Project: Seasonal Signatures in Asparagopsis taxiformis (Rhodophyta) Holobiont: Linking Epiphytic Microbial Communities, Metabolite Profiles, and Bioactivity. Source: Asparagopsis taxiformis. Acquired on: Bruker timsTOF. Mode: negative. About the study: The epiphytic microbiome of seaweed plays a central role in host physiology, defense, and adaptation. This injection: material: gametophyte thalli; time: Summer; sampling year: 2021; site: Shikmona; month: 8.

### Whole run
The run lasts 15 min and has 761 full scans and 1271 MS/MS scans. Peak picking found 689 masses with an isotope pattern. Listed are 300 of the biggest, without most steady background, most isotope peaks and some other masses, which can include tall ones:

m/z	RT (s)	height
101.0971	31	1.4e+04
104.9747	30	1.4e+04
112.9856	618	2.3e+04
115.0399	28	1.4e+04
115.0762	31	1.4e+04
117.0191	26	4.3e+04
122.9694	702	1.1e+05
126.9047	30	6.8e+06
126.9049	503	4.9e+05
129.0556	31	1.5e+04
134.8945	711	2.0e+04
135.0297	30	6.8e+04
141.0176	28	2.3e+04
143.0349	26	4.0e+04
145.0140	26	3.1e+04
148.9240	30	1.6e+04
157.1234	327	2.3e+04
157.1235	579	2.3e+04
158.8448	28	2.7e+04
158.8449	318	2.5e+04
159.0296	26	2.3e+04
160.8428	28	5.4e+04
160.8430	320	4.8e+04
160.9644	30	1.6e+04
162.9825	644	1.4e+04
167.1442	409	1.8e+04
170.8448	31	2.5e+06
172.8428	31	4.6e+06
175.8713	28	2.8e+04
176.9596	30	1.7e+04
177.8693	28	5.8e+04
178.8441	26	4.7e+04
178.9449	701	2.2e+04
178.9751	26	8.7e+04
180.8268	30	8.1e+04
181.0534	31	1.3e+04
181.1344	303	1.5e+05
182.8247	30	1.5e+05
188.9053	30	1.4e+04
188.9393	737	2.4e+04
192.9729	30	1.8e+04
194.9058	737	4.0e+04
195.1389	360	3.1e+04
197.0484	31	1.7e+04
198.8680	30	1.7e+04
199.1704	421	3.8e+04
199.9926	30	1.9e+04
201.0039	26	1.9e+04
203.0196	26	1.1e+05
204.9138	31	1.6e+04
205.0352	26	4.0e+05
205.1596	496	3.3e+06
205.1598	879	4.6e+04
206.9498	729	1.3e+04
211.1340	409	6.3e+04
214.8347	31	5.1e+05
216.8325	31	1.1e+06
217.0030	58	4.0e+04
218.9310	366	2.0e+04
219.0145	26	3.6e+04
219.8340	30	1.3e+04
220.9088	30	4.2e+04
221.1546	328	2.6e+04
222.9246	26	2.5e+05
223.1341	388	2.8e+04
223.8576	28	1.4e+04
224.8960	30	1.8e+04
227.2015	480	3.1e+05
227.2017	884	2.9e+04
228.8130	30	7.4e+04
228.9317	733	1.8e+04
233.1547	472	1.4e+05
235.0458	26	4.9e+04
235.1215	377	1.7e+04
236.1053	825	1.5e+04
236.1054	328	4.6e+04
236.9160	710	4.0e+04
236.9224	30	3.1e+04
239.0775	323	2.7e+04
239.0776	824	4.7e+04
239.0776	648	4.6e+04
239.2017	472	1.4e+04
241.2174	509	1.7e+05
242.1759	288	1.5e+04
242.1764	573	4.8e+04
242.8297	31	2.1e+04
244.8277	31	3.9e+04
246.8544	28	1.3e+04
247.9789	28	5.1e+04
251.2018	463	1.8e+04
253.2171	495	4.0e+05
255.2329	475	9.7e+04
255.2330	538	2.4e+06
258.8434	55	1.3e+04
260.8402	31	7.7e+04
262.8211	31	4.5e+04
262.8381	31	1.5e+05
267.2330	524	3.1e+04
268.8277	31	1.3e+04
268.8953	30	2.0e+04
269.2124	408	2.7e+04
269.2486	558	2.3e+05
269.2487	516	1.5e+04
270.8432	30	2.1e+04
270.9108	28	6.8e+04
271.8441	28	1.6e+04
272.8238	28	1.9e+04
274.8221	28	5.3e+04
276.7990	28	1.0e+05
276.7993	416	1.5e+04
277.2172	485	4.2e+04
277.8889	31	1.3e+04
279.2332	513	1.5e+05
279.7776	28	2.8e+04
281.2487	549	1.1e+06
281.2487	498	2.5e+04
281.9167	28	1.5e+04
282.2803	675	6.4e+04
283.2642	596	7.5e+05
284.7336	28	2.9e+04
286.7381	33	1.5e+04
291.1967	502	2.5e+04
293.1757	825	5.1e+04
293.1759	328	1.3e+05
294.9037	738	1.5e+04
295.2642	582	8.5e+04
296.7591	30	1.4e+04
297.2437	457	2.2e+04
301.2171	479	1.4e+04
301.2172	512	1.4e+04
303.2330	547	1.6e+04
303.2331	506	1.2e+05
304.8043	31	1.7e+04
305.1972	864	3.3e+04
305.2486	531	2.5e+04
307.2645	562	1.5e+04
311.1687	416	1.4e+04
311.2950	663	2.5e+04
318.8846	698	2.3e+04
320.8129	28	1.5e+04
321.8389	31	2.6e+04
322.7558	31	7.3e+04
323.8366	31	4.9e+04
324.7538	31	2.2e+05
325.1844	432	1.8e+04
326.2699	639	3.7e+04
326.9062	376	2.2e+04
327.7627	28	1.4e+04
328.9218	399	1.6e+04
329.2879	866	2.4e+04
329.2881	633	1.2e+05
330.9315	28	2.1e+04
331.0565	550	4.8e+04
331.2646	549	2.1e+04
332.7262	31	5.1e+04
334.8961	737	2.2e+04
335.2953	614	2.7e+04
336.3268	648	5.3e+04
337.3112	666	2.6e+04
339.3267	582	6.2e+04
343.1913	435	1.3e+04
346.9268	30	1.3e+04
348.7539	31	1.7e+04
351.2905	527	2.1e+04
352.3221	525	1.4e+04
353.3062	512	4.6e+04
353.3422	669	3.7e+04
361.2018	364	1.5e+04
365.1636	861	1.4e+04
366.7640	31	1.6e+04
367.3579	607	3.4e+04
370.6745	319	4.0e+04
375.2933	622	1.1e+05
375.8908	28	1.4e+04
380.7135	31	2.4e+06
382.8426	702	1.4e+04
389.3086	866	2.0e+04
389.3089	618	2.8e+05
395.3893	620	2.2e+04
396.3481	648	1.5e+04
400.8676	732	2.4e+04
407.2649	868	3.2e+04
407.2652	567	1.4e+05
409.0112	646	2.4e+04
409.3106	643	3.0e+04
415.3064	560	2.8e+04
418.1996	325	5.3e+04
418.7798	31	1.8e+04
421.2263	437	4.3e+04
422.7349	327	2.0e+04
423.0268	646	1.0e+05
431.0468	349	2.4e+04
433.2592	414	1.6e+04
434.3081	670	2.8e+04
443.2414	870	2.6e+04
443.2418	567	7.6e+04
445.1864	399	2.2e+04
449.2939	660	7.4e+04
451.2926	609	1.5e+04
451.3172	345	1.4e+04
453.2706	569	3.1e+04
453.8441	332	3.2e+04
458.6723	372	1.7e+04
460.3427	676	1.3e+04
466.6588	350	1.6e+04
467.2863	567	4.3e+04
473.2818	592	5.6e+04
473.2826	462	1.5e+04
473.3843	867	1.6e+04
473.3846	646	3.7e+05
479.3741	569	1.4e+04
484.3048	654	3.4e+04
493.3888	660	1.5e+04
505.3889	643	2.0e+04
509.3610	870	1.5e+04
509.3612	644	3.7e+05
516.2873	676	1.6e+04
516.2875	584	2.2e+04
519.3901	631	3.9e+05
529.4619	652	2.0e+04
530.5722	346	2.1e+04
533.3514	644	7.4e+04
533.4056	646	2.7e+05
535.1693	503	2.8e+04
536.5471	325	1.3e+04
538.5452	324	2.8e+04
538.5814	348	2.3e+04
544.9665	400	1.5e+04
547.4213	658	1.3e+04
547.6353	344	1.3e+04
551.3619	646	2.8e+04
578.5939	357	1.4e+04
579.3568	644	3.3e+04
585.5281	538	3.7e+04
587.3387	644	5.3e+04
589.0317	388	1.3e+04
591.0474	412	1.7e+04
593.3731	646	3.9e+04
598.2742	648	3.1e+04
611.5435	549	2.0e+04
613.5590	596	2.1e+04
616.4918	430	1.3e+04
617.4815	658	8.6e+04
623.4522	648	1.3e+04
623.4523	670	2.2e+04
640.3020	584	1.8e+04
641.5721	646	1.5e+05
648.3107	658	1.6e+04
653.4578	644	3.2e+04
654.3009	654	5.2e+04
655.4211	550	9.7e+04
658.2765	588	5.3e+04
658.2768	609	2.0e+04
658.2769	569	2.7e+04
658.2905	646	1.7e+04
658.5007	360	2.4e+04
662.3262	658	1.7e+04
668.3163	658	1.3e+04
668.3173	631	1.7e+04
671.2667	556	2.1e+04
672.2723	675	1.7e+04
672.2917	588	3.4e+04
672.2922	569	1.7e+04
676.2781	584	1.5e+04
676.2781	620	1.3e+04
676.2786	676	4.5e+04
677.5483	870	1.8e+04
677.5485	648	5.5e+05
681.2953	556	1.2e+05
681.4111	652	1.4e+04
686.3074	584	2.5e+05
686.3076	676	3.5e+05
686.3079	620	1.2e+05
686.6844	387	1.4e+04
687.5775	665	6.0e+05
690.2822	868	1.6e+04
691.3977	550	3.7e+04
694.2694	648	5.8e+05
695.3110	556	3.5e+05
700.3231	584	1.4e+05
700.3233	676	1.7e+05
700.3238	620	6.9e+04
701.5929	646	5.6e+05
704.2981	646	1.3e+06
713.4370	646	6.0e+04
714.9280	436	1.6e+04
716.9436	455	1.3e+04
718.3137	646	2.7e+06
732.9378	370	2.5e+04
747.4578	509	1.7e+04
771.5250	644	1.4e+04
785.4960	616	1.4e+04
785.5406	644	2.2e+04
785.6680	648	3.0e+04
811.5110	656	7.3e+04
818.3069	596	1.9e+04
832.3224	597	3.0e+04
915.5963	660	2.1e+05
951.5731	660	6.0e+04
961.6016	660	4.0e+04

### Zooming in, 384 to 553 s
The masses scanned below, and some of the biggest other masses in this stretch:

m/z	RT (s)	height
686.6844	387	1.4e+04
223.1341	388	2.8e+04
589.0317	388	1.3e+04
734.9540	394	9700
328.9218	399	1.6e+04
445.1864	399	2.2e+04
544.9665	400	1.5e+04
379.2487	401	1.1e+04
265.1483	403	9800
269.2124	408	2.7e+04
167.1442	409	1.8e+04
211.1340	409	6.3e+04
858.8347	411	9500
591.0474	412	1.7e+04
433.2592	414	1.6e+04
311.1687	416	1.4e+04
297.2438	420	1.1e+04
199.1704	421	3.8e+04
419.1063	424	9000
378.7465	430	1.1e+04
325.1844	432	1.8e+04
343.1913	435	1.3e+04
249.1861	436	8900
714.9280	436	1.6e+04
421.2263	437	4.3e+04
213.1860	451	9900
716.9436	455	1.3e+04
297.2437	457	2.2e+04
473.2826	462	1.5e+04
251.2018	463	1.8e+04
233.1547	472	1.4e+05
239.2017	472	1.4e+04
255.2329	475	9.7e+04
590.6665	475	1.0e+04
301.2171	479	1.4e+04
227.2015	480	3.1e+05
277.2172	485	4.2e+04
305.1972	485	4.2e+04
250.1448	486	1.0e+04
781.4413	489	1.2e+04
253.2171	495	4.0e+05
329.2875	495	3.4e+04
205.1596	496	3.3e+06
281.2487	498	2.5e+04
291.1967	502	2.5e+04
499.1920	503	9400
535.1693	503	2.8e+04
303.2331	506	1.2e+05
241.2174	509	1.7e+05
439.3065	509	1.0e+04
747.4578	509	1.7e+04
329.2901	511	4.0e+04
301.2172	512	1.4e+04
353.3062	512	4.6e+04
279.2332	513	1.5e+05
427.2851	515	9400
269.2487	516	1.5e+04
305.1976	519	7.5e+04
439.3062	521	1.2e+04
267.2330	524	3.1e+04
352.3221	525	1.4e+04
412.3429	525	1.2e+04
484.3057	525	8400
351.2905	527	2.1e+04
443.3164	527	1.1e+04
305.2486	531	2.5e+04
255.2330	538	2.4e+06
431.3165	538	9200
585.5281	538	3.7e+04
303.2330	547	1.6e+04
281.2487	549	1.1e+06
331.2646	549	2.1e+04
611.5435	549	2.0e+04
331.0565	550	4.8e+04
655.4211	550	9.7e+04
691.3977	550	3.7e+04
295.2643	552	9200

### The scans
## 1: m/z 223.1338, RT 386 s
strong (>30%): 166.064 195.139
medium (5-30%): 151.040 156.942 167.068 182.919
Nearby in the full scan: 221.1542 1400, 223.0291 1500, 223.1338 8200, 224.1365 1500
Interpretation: Ion C13H19O3-, likely [M-H]- of C13H20O3; structure open. Estimated probability 0.98.
Peaks: 195.139 C12H19O2- (CO lost) | 166.064 C9H10O3-• | 151.040 C8H7O3- (C5H12 lost)

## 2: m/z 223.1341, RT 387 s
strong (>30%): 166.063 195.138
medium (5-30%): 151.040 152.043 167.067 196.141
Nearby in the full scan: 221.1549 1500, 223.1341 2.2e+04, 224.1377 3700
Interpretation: Ion C13H19O3-, likely [M-H]- of C13H20O3; structure open. Estimated probability 0.98.
Peaks: 195.138 C12H19O2- (CO lost) | 166.063 C9H10O3-• | 151.040 C8H7O3- (C5H12 lost)

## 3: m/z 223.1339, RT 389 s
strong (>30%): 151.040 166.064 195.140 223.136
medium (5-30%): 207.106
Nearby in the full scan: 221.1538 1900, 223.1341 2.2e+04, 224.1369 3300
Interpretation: Ion C13H19O3-, likely [M-H]- of C13H20O3; structure open. Estimated probability 0.82.
Peaks: 223.136 precursor | 195.140 C12H19O2- (CO lost) | 166.064 C9H10O3-• | 151.040 C8H7O3- (C5H12 lost)

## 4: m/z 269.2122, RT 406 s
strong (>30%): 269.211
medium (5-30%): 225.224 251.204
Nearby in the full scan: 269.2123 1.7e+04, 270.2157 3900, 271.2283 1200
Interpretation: Ion C16H29O3-, likely [M-H]- of C16H30O3; structure open.

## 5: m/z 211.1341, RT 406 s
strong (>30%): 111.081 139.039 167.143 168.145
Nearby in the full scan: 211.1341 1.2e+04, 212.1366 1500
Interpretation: Ion formula probably C12H19O3-. This scan alone may not settle the call.

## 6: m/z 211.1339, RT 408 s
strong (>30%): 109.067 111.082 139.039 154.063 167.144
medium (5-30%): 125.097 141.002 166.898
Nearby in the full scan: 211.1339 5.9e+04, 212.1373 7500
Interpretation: Ion C12H19O3-, likely [M-H]- of C12H20O3; structure open. Estimated probability 0.97.
Structure candidates for C12H20O3 [M-H]-, most likely first: 2-tert-butyl-5,5-dimethyl-4-oxohex-2-enoic acid, CC(C)(C)C(=O)C=C(C(=O)O)C(C)(C)C: 0.06 | 3,3-bis(2-methylpropyl)oxolane-2,5-dione, CC(C)CC1(CC(C)C)CC(=O)OC1=O: 0.06 | 3,5-ditert-butyl-5-hydroxyfuran-2-one, CC(C)(C)C1=CC(O)(C(C)(C)C)OC1=O: 0.06 | 3,4-ditert-butyloxolane-2,5-dione, CC(C)(C)C1C(=O)OC(=O)C1C(C)(C)C: 0.03 | none of these: 0.79
Peaks: 167.144 C11H19O- (CO2 lost) | 154.063 C8H10O3-• | 125.097 C8H13O- (C4H6O2 lost) | 111.082 C7H11O- (C5H8O2 lost) | 109.067 C7H9O- (C5H10O2 lost)

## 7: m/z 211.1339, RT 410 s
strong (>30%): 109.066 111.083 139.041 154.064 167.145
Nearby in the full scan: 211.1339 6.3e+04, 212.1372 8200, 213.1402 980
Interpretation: Ion C12H19O3-, likely [M-H]- of C12H20O3; structure open. This scan alone may not settle the call. Estimated probability 0.92.
Peaks: 154.064 C8H10O3-• | 139.041 C7H7O3- (C5H12 lost) | 111.083 C7H11O- (C5H8O2 lost) | 109.066 C7H9O- (C5H10O2 lost)

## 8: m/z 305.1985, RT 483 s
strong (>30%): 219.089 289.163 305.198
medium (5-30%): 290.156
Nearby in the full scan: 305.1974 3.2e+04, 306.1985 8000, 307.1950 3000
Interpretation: Ion formula probably C15H29O6-. This scan alone may not settle the call.

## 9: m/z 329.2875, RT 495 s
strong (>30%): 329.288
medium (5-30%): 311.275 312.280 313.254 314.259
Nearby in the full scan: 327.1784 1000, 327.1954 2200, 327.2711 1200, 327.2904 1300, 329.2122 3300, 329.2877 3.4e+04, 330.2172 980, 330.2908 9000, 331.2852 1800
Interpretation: Ion formula probably C20H39O3-. The selected precursor is its M+2 isotope peak.

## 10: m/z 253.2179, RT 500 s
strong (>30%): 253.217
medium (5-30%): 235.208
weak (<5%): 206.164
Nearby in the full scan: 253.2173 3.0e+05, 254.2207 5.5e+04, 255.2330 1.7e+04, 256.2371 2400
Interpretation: Ion C16H29O2-, likely [M-H]- of C16H30O2; structure open. Estimated probability 0.90. Likely class: Fatty Acyls. This scan alone may not settle the call.
Peaks: 253.217 precursor | 235.208 C16H27O- (H2O lost)

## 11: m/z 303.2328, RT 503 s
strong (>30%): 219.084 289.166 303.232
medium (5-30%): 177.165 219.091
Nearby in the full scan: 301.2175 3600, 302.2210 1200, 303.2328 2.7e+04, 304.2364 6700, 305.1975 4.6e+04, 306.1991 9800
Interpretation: Ion formula probably C20H31O2-.

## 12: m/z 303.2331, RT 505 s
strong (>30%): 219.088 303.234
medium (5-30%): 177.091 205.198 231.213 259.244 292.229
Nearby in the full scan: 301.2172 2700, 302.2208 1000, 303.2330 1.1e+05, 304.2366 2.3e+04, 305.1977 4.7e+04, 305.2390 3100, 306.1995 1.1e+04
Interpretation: Ion formula probably C20H31O2-. This scan alone may not settle the call.

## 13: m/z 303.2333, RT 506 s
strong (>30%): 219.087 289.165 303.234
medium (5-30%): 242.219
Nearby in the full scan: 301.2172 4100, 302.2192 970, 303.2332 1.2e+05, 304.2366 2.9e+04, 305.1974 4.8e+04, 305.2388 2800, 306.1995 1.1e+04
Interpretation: Ion formula probably C20H31O2-. Some main peaks are unassigned, so the spectrum may be mixed.

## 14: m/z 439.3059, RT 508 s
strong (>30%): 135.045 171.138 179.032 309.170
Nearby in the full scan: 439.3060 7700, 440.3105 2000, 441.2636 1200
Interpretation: The ion is C25H43O6-. This scan alone may not settle the call. Estimated probability 0.93.
Structure candidates for C25H44O6 [M-H]-, most likely first: C=C(CC(CCC(=O)OCC(CC)CCCC)C(=O)OCC(CC)CCCC)C(=O)O: 0.12 | CC(C)CCCCCOC(=O)C1CCCC(C(=O)O)C1C(=O)OCCCCCC(C)C: 0.06 | 2,3-bis(octoxycarbonyl)cyclohexane-1-carboxylic acid, CCCCCCCCOC(=O)C1CCCC(C(=O)O)C1C(=O)OCCCCCCCC: 0.04 | C=C(CC(CCC(=O)OCC(CC)CCCC)C(=O)O)C(=O)OCC(CC)CCCC: 0.03 | CC(C)CCCCCOC(=O)C1CCC(C(=O)O)CC1C(=O)OCCCCCC(C)C: 0.03 | none of these: 0.72
Peaks: 309.170 C17H25O5- (C8H18O lost) | 171.138 C10H19O2- | 135.045 C8H7O2-

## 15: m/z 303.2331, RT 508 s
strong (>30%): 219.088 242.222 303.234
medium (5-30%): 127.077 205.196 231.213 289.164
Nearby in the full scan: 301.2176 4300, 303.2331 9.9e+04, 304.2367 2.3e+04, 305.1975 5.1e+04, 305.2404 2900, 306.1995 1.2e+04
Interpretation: Ion formula probably C20H31O2-.

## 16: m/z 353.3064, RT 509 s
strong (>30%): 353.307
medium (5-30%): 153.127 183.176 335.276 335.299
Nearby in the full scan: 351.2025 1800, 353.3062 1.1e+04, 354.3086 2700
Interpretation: The ion is C22H41O3-. This scan alone may not settle the call.

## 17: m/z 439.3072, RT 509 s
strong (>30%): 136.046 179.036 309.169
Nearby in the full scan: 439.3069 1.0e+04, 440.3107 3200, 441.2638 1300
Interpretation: The ion is C25H43O6-. This scan alone may not settle the call.

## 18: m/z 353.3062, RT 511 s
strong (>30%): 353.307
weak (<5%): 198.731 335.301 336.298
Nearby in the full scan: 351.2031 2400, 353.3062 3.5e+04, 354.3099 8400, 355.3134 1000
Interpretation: The ion is C22H41O3-. This scan alone may not settle the call.

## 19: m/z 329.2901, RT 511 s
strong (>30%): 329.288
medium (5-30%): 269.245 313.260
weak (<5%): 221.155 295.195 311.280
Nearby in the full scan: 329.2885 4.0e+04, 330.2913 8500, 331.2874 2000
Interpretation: Ion formula probably C20H41OS-. This scan alone may not settle the call.

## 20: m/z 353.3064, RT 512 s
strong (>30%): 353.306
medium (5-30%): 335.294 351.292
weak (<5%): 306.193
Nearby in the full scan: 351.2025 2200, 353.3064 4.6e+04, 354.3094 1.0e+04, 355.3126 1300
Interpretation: The ion is C22H41O3-. This scan alone may not settle the call.

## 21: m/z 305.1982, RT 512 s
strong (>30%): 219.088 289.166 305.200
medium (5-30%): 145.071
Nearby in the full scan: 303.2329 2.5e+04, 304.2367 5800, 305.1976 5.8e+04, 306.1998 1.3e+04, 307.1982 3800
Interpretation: Ion formula probably C15H29O6-. This scan alone may not settle the call. Estimated probability 0.79.
Peaks: 305.200 precursor | 289.166 C14H25O6- (CH4 lost) | 219.088 C9H15O6- (C6H14 lost)

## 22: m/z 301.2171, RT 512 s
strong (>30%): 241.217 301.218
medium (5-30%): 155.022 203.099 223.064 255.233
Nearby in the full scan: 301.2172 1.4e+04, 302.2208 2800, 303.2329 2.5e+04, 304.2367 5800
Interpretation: Ion formula probably C20H29O2-.

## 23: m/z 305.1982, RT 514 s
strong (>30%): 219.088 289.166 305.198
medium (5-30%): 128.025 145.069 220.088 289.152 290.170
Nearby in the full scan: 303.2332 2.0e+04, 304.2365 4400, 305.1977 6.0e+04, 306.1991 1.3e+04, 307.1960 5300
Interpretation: Ion formula probably C15H29O6-. This scan alone may not settle the call. Estimated probability 0.79.
Peaks: 305.198 precursor | 289.166 C14H25O6- (CH4 lost) | 219.088 C9H15O6- (C6H14 lost)

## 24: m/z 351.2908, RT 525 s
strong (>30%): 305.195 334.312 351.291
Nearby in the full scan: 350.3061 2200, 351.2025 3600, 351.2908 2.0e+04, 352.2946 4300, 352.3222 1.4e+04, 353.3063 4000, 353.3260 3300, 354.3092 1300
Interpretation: Ion formula probably C22H39O3-. This scan alone may not settle the call.

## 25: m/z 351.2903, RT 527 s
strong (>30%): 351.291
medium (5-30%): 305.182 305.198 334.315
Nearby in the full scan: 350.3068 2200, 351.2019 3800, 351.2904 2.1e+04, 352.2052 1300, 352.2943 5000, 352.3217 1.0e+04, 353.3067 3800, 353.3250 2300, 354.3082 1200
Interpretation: Ion formula probably C22H39O3-. This scan alone may not settle the call.

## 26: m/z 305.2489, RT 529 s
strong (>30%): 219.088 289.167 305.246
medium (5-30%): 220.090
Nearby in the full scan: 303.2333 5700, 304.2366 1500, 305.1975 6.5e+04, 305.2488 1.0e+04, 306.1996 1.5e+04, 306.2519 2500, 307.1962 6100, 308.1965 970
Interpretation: Ion formula probably C20H33O2-. This scan alone may not settle the call. Some main peaks are unassigned, so the spectrum may be mixed. The spectrum may be mixed.

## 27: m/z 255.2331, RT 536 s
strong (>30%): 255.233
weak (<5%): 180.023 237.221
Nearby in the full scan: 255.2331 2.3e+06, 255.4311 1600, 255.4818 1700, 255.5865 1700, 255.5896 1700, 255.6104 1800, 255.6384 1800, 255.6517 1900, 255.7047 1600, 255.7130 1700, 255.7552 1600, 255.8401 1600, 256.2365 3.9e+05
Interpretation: The ion is C16H31O2-. This scan alone may not settle the call.

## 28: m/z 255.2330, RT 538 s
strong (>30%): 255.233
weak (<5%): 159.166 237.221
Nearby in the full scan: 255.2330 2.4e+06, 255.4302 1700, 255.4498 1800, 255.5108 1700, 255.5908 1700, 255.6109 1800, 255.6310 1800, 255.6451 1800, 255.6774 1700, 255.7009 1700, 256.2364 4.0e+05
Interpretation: The ion is C16H31O2-. This scan alone may not settle the call.

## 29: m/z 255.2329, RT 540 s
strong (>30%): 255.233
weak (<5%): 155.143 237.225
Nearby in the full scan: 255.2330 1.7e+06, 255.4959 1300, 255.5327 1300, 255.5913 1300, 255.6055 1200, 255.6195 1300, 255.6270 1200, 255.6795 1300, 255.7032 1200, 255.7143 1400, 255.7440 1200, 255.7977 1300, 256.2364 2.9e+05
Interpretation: The ion is C16H31O2-. This scan alone may not settle the call.

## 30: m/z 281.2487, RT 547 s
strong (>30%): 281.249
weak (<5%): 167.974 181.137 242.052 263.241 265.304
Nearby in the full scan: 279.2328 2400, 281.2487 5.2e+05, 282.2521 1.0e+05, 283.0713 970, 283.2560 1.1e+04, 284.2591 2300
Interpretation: The ion is C18H33O2-. This scan alone may not settle the call.

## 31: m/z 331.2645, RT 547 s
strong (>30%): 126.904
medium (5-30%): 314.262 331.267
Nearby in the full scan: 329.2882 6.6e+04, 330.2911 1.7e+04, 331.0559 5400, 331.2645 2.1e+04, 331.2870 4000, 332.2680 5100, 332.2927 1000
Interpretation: The ion is C22H35O2-. This scan alone may not settle the call.

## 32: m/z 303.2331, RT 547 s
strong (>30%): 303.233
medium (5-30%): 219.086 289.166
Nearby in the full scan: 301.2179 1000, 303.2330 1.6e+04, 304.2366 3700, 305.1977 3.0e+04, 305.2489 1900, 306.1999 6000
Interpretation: Ion formula probably C20H31O2-.

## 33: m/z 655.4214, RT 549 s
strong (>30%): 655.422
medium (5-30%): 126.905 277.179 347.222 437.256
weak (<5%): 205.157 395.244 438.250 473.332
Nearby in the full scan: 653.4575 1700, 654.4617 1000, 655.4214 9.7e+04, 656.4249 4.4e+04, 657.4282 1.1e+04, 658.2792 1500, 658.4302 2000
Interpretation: Ion C39H59O8-, likely [M-H]- of C39H60O8; structure open. Estimated probability 0.80. Likely class: Benzene and substituted derivatives.
Structure candidates for C39H60O8 [M-H]-, most likely first: CC(C)(C)c1cc(CCC(=O)OCC(CO)(CO)COC(=O)CCc2cc(C(C)(C)C)c(O)c(C(C)(C)C)c2)cc(C(C)(C)C)c1O: 0.46 | CC(COCOC(=O)CCc1cc(C(C)(C)C)c(O)c(C(C)(C)C)c1)OCOC(=O)CCc1cc(C(C)(C)C)c(O)c(C(C)(C)C)c1: 0.05 | CC(C)(C)c1cc(CCC(=O)OCC(C)(COC(=O)CCc2cc(C(C)(C)C)c(O)c(C(C)(C)C)c2)C(O)O)cc(C(C)(C)C)c1O: 0.05 | CC(C)(C)c1cc(CCC(=O)OCOCCCOCOC(=O)CCc2cc(C(C)(C)C)c(O)c(C(C)(C)C)c2)cc(C(C)(C)C)c1O: 0.04 | none of these: 0.40
Peaks: 655.422 precursor | 437.256 C24H37O7- | 395.244 C22H35O6- | 347.222 C21H31O4-

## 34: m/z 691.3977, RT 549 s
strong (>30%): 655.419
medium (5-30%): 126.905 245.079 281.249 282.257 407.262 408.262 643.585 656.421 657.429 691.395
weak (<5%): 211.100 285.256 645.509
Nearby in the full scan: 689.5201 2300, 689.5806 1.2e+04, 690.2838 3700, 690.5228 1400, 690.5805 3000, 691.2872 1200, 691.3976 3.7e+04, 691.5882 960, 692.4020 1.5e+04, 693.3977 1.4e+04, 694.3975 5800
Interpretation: Comes out with scan 33, and together they fit one molecule, C39H60O8, as [M-H]- there and [M+Cl]- here. The ion is then C39H60ClO8-.

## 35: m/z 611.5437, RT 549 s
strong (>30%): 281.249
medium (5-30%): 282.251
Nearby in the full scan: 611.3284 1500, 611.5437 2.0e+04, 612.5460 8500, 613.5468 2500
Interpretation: Candidate ion formulas, none certain: C41H71O3- 0.09. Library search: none.

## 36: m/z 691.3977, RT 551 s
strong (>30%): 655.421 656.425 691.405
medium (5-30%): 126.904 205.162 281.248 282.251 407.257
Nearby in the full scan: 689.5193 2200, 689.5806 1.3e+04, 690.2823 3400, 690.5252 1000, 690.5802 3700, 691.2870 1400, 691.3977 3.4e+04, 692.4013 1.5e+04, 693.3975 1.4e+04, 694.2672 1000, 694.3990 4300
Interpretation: Appears at about the same time as scan 33, and together they fit one molecule, C39H60O8, as [M-H]- there and [M+Cl]- here. So this ion is probably C39H60ClO8-.
Peaks: 691.405 precursor | 655.421 C39H59O8- (HCl lost) | 407.257 C21H40ClO5- | 281.248 C18H33O2-

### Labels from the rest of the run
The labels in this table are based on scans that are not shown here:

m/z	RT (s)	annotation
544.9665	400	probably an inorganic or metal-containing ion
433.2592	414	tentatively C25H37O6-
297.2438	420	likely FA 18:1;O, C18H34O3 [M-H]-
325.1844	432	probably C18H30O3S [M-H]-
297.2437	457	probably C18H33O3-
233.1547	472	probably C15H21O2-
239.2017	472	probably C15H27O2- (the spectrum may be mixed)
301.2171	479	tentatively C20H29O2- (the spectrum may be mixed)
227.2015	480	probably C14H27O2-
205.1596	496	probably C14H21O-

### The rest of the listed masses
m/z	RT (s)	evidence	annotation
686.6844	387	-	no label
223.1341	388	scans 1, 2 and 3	probably C13H20O3 [M-H]-
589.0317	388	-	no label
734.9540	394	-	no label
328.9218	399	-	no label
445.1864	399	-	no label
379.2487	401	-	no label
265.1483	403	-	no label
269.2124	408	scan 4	probably C16H30O3 [M-H]-
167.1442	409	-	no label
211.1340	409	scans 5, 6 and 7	probably C12H20O3 [M-H]-
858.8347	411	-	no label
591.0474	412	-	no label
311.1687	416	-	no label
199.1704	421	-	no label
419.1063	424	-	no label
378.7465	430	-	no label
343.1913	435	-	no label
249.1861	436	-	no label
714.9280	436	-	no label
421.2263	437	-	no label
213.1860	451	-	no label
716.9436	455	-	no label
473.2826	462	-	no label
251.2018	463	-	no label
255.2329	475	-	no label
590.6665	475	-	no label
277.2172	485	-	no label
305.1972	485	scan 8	tentatively C15H29O6-
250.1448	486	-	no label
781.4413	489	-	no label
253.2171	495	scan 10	probably C16H30O2 [M-H]-
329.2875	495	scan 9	perhaps an isotope peak of C20H39O3-
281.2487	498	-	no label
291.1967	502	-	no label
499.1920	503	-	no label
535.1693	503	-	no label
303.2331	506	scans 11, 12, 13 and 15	tentatively C20H31O2-
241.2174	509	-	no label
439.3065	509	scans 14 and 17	probably C25H43O6-
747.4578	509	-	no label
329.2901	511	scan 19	tentatively C20H41OS-
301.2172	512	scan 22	tentatively C20H29O2-
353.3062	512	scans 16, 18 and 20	probably C22H41O3-
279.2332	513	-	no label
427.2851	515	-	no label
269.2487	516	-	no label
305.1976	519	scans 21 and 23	tentatively C15H29O6-
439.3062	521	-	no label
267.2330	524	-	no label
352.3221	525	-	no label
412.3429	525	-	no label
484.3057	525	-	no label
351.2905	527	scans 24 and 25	tentatively C22H39O3-
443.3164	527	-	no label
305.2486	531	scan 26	tentatively C20H33O2- (the spectrum may be mixed)
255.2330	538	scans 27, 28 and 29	probably C16H31O2-
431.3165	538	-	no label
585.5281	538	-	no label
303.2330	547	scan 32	tentatively C20H31O2-
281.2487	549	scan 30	probably C18H33O2-
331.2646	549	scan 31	probably C22H35O2-
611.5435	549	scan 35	no label
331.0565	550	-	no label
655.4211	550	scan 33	probably C39H60O8 [M-H]-
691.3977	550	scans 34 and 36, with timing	probably [M+Cl]- of the molecule that gives 655.4211 (C39H60O8)
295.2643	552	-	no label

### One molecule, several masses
- At 550 s, 2 masses probably come from one molecule, C39H60O8: 655.4211 [M-H]- and 691.3977 [M+Cl]-.